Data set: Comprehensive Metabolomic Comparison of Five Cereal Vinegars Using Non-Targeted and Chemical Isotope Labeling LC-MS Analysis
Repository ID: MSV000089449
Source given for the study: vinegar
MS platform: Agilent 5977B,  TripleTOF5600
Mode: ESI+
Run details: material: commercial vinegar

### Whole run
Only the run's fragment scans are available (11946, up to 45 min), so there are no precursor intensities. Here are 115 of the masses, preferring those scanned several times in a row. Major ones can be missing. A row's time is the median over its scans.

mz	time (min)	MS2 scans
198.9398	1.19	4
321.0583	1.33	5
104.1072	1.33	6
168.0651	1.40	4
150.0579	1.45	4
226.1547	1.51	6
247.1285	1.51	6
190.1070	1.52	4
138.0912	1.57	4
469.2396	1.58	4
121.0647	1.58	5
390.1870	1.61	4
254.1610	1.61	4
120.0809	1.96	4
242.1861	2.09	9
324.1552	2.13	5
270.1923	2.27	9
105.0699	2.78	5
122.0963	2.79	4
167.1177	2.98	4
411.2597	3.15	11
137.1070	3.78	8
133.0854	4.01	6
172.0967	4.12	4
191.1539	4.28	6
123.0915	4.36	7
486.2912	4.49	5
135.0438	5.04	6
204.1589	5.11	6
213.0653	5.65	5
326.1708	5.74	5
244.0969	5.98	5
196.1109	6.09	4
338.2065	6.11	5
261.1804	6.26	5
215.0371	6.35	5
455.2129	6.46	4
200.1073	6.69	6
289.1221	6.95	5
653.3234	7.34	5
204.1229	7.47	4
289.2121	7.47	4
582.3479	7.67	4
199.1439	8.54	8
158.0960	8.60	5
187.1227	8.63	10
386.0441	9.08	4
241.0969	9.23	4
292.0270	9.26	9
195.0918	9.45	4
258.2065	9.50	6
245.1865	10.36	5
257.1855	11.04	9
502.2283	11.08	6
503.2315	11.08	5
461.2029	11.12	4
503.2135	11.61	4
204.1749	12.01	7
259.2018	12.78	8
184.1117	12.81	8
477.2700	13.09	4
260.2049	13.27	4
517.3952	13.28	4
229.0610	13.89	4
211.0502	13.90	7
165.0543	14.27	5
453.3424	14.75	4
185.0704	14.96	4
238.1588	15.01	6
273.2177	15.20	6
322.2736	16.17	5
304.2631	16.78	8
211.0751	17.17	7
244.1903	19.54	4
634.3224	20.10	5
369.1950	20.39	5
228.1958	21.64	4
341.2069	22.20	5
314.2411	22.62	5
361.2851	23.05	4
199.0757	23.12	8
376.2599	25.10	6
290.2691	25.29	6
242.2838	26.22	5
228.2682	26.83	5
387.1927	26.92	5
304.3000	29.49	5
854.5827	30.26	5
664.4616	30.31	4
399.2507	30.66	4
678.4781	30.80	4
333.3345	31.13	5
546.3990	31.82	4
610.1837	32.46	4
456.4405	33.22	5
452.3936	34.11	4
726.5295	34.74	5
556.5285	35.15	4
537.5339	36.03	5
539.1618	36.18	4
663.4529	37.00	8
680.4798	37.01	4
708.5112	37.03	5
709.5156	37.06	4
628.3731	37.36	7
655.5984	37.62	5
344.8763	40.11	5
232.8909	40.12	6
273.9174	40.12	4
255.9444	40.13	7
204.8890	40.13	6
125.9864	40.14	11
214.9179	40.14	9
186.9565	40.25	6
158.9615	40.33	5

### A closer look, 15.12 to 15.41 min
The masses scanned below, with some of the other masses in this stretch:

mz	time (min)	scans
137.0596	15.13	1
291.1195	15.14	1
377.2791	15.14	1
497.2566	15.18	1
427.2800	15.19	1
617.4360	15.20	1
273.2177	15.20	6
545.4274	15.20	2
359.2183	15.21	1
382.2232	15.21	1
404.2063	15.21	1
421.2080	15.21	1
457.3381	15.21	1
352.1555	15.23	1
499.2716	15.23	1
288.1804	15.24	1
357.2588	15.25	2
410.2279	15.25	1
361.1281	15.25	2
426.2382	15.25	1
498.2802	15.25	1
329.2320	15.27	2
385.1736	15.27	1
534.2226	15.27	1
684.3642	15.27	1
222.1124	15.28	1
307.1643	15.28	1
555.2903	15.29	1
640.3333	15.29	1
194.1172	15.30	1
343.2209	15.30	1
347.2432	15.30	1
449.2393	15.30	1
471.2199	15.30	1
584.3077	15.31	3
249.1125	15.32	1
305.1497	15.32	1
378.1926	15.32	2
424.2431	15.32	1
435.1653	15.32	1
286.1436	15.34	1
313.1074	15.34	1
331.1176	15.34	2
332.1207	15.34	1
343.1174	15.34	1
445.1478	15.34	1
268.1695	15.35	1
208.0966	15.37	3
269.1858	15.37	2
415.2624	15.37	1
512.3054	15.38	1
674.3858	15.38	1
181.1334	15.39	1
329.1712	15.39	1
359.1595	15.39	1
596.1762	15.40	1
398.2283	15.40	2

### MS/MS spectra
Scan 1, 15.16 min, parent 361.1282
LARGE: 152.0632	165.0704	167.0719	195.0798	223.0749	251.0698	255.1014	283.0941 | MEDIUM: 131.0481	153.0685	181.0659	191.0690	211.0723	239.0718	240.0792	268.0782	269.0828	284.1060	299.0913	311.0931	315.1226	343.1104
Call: The ion is C19H21O7+.
Peaks: 315.1226 = C18H19O5+ (loss of CH2O2) | 311.0931 = C18H15O5+ | 299.0913 = C17H15O5+ (loss of C2H6O2) | 284.1060 = C17H16O4+• | 269.0828 = C16H13O4+ (loss of C3H8O3) | 255.1014 = C16H15O3+ (loss of C3H6O4) | 251.0698 = C16H11O3+ | 240.0792 = C15H12O3+• | 239.0718 = C15H11O3+ (loss of C4H10O4) | 223.0749 = C15H11O2+ (loss of C4H10O5) | 195.0798 = C14H11O+ (loss of C5H10O6) | 181.0659 = C13H9O+ (loss of C6H12O6) | 167.0719 = C9H11O3+ (loss of C10H10O4) | 165.0704 = C13H9+ (loss of C6H12O7) | 152.0632 = C12H8+•

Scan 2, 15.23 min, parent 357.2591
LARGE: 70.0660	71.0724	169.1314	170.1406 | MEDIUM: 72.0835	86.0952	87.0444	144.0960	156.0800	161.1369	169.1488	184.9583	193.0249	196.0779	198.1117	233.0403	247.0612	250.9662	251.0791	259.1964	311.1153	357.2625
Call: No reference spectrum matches. No confident formula. By mass alone: 87.0444 C4H7O2+, 70.0660 C4H8N+.

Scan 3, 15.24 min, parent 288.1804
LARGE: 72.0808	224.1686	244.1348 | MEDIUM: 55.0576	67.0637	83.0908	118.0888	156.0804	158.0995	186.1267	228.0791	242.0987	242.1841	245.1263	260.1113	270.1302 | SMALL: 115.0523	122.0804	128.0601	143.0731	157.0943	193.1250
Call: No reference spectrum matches. No confident formula. By mass alone: 122.0804 C4H12NO3+, 72.0808 C4H10N+.

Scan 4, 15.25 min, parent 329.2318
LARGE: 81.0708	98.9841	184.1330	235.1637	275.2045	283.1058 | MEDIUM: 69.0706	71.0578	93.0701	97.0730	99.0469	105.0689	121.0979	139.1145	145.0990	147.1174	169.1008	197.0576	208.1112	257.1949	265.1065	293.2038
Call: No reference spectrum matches. No confident formula. By mass alone: 147.1174 C11H15+, 93.0701 C7H9+, 81.0708 C6H9+, 69.0706 C5H9+.

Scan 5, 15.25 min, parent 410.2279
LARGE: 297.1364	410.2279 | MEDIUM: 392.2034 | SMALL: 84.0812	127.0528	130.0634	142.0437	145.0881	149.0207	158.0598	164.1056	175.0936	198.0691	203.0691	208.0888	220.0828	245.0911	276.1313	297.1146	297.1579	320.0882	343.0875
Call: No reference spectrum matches. No confident formula. By mass alone: 84.0812 C5H10N+.

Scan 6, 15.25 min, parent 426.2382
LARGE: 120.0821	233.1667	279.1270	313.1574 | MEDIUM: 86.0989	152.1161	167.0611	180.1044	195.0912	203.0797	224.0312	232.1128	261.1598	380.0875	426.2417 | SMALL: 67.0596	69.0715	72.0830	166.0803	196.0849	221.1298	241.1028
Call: C24H32N3O4+; most likely C24H31N3O4 as [M+H]+. No structure assigned.
Peaks: 426.2417 = C24H32N3O4+ precursor | 279.1270 = C18H17NO2+• | 261.1598 = C15H21N2O2+ (loss of C9H11NO2) | 233.1667 = C14H21N2O+ (loss of C10H11NO3) | 232.1128 = C17H14N+ (loss of C7H18N2O4) | 221.1298 = C12H17N2O2+ | 195.0912 = C13H11N2+ | 167.0611 = C11H7N2+ | 120.0821 = C8H10N+
Structure candidates for C24H31N3O4 [M+H]+, most likely first: Phe-Leu-Phe, CC(C)CC(NC(=O)C(N)Cc1ccccc1)C(=O)NC(Cc1ccccc1)C(=O)O 0.38 | Leu-Phe-Phe, CC(C)CC(N)C(=O)NC(Cc1ccccc1)C(=O)NC(Cc1ccccc1)C(=O)O 0.15 | Ile-Phe-Phe, CCC(C)C(N)C(=O)NC(Cc1ccccc1)C(=O)NC(Cc1ccccc1)C(=O)O 0.05 | not listed 0.42

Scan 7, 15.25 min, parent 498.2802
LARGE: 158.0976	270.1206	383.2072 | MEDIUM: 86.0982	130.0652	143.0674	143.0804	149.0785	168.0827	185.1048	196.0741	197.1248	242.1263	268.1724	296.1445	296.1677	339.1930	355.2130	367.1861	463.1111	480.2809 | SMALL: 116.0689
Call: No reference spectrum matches. No confident formula. By mass alone: 158.0976 C11H12N+, 130.0652 C9H8N+.

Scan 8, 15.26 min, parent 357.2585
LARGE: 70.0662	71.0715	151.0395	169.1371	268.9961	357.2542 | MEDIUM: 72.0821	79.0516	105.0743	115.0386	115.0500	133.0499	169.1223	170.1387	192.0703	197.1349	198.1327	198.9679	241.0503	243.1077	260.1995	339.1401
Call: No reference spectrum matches. No confident formula. By mass alone: 115.0500 C4H7N2O2+, 70.0662 C4H8N+.

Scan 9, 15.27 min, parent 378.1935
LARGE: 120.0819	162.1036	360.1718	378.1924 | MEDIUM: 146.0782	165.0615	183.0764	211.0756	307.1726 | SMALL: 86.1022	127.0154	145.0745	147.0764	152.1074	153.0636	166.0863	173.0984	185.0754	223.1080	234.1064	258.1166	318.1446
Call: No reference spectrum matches. No confident formula. By mass alone: 147.0764 C5H11N2O3+, 120.0819 C8H10N+.

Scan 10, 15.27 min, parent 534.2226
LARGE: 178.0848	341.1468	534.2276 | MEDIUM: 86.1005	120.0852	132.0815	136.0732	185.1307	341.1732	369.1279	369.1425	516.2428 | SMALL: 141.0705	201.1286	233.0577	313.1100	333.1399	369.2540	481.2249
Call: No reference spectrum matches. No confident formula. By mass alone: 141.0705 C11H9+, 132.0815 C9H10N+.

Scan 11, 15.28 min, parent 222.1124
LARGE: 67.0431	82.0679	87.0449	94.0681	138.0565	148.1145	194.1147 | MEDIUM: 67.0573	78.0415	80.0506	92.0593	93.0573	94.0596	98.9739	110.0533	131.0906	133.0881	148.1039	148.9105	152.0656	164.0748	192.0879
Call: C12H16NO3+; most likely C12H15NO3 as [M+H]+. No structure assigned. Much of the strong signal is not assigned to this ion.

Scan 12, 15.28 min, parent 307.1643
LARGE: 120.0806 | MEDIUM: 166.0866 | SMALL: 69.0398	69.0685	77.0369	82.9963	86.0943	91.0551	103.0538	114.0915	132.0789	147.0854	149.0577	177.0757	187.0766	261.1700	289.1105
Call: C16H23N2O4+; most likely C16H22N2O4 as [M+H]+. No structure assigned.
Peaks: 166.0866 = C9H12NO2+ (loss of C7H11NO2) | 120.0806 = C8H10N+ (loss of C8H13NO4) | 114.0915 = C6H12NO+ (loss of C10H11NO3) | 103.0538 = C8H7+

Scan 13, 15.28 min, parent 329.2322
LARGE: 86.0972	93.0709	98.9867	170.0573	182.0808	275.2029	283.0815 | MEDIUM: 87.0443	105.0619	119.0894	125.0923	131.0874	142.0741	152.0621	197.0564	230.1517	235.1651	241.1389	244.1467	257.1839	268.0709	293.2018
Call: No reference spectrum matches. No confident formula. Losses from the precursor: 3 H2O to 275.2029. By mass alone: 93.0709 C7H9+, 87.0443 C4H7O2+, 86.0972 C5H12N+.

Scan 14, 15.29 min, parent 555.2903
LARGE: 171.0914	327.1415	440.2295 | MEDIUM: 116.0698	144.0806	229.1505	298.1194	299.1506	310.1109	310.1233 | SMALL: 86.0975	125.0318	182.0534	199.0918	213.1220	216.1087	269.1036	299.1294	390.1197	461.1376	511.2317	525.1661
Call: C28H39N6O6+; most likely C28H38N6O6 as [M+H]+. No structure assigned.
Peaks: 511.2317 = C25H31N6O6+ (loss of C3H8) | 440.2295 = C23H30N5O4+ (loss of C5H9NO2) | 327.1415 = C12H19N6O5+ | 298.1194 = C16H16N3O3+ | 216.1087 = C7H14N5O3+ | 171.0914 = C11H11N2+ | 144.0806 = C10H10N+ | 86.0975 = C5H12N+

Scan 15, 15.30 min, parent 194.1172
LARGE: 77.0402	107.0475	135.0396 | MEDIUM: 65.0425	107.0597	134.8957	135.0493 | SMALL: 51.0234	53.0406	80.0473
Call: The ion is C11H16NO2+. This scan alone may not settle the call. Much of the strong signal is not assigned to this ion.

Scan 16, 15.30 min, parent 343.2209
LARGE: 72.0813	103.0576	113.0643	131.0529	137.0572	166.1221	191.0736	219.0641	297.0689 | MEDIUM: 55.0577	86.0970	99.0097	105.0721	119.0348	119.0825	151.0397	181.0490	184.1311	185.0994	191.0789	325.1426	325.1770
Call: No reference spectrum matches. No confident formula. By mass alone: 86.0970 C5H12N+, 72.0813 C4H10N+.

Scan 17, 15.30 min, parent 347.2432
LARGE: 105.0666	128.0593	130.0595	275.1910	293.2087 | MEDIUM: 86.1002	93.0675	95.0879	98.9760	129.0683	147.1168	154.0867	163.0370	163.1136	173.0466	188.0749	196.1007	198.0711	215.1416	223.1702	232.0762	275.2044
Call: Ion formula probably C18H35O6+. This scan alone may not settle the call. Much of the strong signal is not assigned to this ion.

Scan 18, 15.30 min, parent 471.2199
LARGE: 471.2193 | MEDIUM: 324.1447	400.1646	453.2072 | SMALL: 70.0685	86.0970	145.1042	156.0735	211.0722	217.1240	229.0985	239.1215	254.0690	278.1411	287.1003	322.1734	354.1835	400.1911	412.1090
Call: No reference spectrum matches. No confident formula. By mass alone: 86.0970 C5H12N+.

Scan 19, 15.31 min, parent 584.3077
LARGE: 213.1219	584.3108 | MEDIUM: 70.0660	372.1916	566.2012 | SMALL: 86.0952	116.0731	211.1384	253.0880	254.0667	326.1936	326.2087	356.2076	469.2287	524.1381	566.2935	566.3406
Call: Level 4: C29H36F3N9O | [M+H]+.
Peaks: 584.3108 = C29H37F3N9O+ precursor | 566.2935 = C29H35F3N9+ (loss of H2O) | 356.2076 = C17H25F3N5+ | 211.1384 = C7H17F2N4O+ | 70.0660 = C4H8N+

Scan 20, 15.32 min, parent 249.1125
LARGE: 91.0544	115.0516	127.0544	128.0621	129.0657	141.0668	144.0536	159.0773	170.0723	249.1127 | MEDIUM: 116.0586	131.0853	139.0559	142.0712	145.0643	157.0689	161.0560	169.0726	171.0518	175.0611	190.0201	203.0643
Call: C14H17O4+; most likely C14H16O4 as [M+H]+. No structure assigned. Much of the strong signal is not assigned to this ion.

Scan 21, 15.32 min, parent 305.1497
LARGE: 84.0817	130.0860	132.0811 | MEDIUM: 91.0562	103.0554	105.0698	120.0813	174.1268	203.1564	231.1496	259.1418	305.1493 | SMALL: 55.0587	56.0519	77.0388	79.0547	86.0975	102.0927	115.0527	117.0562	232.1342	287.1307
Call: C16H21N2O4+; most likely C16H20N2O4 as [M+H]+. No structure assigned. Likely class: Carboxylic acids and derivatives.
Peaks: 305.1493 = C16H21N2O4+ precursor | 232.1342 = C14H18NO2+ (loss of C2H3NO2) | 231.1496 = C14H19N2O+ (loss of C2H2O3) | 132.0811 = C9H10N+ (loss of C7H11NO4) | 130.0860 = C6H12NO2+ (loss of C10H9NO2) | 120.0813 = C8H10N+ (loss of C8H11NO4) | 105.0698 = C8H9+ | 103.0554 = C8H7+ | 102.0927 = C5H12NO+ | 86.0975 = C5H12N+ | 84.0817 = C5H10N+ | 79.0547 = C6H7+

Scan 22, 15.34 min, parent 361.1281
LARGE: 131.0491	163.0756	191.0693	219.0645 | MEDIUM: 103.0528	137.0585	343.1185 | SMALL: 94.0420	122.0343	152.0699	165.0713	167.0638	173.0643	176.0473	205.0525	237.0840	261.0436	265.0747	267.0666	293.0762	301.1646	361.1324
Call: C19H21O7+; most likely C19H20O7 as [M+H]+. No structure assigned. This scan alone may not settle the call.
Peaks: 361.1324 = C19H21O7+ precursor | 343.1185 = C19H19O6+ (loss of H2O) | 267.0666 = C16H11O4+ | 219.0645 = C12H11O4+ (loss of C7H10O3) | 165.0713 = C13H9+ (loss of C6H12O7) | 163.0756 = C10H11O2+ (loss of C9H10O5) | 131.0491 = C9H7O+

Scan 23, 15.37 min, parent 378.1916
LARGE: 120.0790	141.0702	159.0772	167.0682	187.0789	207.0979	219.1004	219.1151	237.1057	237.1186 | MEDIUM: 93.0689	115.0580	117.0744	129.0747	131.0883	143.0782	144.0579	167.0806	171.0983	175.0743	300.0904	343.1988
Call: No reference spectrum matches. No confident formula. By mass alone: 141.0702 C11H9+.

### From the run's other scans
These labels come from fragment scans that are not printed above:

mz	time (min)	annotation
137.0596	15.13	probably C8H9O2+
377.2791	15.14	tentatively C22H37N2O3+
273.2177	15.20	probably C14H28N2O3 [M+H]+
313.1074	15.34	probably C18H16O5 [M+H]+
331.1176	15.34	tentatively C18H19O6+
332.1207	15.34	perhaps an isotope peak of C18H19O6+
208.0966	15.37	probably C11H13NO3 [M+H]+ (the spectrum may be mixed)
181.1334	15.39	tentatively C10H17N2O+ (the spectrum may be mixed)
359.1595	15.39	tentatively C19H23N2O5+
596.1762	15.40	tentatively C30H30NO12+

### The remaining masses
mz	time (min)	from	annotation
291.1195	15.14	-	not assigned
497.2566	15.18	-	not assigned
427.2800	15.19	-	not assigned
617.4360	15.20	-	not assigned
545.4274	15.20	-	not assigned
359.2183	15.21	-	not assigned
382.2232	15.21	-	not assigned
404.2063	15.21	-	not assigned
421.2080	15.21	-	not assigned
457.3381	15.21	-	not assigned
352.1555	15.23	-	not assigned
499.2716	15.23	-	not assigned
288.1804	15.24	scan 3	not assigned
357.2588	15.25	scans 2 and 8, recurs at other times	not assigned (perhaps background, or a peak's tail)
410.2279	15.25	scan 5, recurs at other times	not assigned (perhaps background, or a peak's tail)
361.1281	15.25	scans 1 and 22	probably C19H20O7 [M+H]+
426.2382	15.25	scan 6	probably C24H31N3O4 [M+H]+
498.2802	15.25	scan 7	not assigned
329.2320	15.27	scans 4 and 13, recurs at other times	not assigned (perhaps background, or a peak's tail)
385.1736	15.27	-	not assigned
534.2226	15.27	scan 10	not assigned
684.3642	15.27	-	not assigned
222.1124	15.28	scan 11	probably C12H15NO3 [M+H]+ (the spectrum may be mixed)
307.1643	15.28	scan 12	probably C16H22N2O4 [M+H]+
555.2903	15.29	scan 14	probably C28H38N6O6 [M+H]+
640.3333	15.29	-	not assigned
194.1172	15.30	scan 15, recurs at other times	probably C11H16NO2+ (the spectrum may be mixed) (perhaps background, or a peak's tail)
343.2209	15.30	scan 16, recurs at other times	not assigned (perhaps background, or a peak's tail)
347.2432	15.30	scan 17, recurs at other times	tentatively C18H35O6+ (the spectrum may be mixed) (perhaps background, or a peak's tail)
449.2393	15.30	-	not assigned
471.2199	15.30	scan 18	not assigned
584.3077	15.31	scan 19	probably C29H36F3N9O [M+H]+
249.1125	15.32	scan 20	probably C14H16O4 [M+H]+ (the spectrum may be mixed)
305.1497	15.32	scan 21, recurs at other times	probably C16H20N2O4 [M+H]+ (perhaps background, or a peak's tail)
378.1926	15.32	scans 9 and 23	not assigned
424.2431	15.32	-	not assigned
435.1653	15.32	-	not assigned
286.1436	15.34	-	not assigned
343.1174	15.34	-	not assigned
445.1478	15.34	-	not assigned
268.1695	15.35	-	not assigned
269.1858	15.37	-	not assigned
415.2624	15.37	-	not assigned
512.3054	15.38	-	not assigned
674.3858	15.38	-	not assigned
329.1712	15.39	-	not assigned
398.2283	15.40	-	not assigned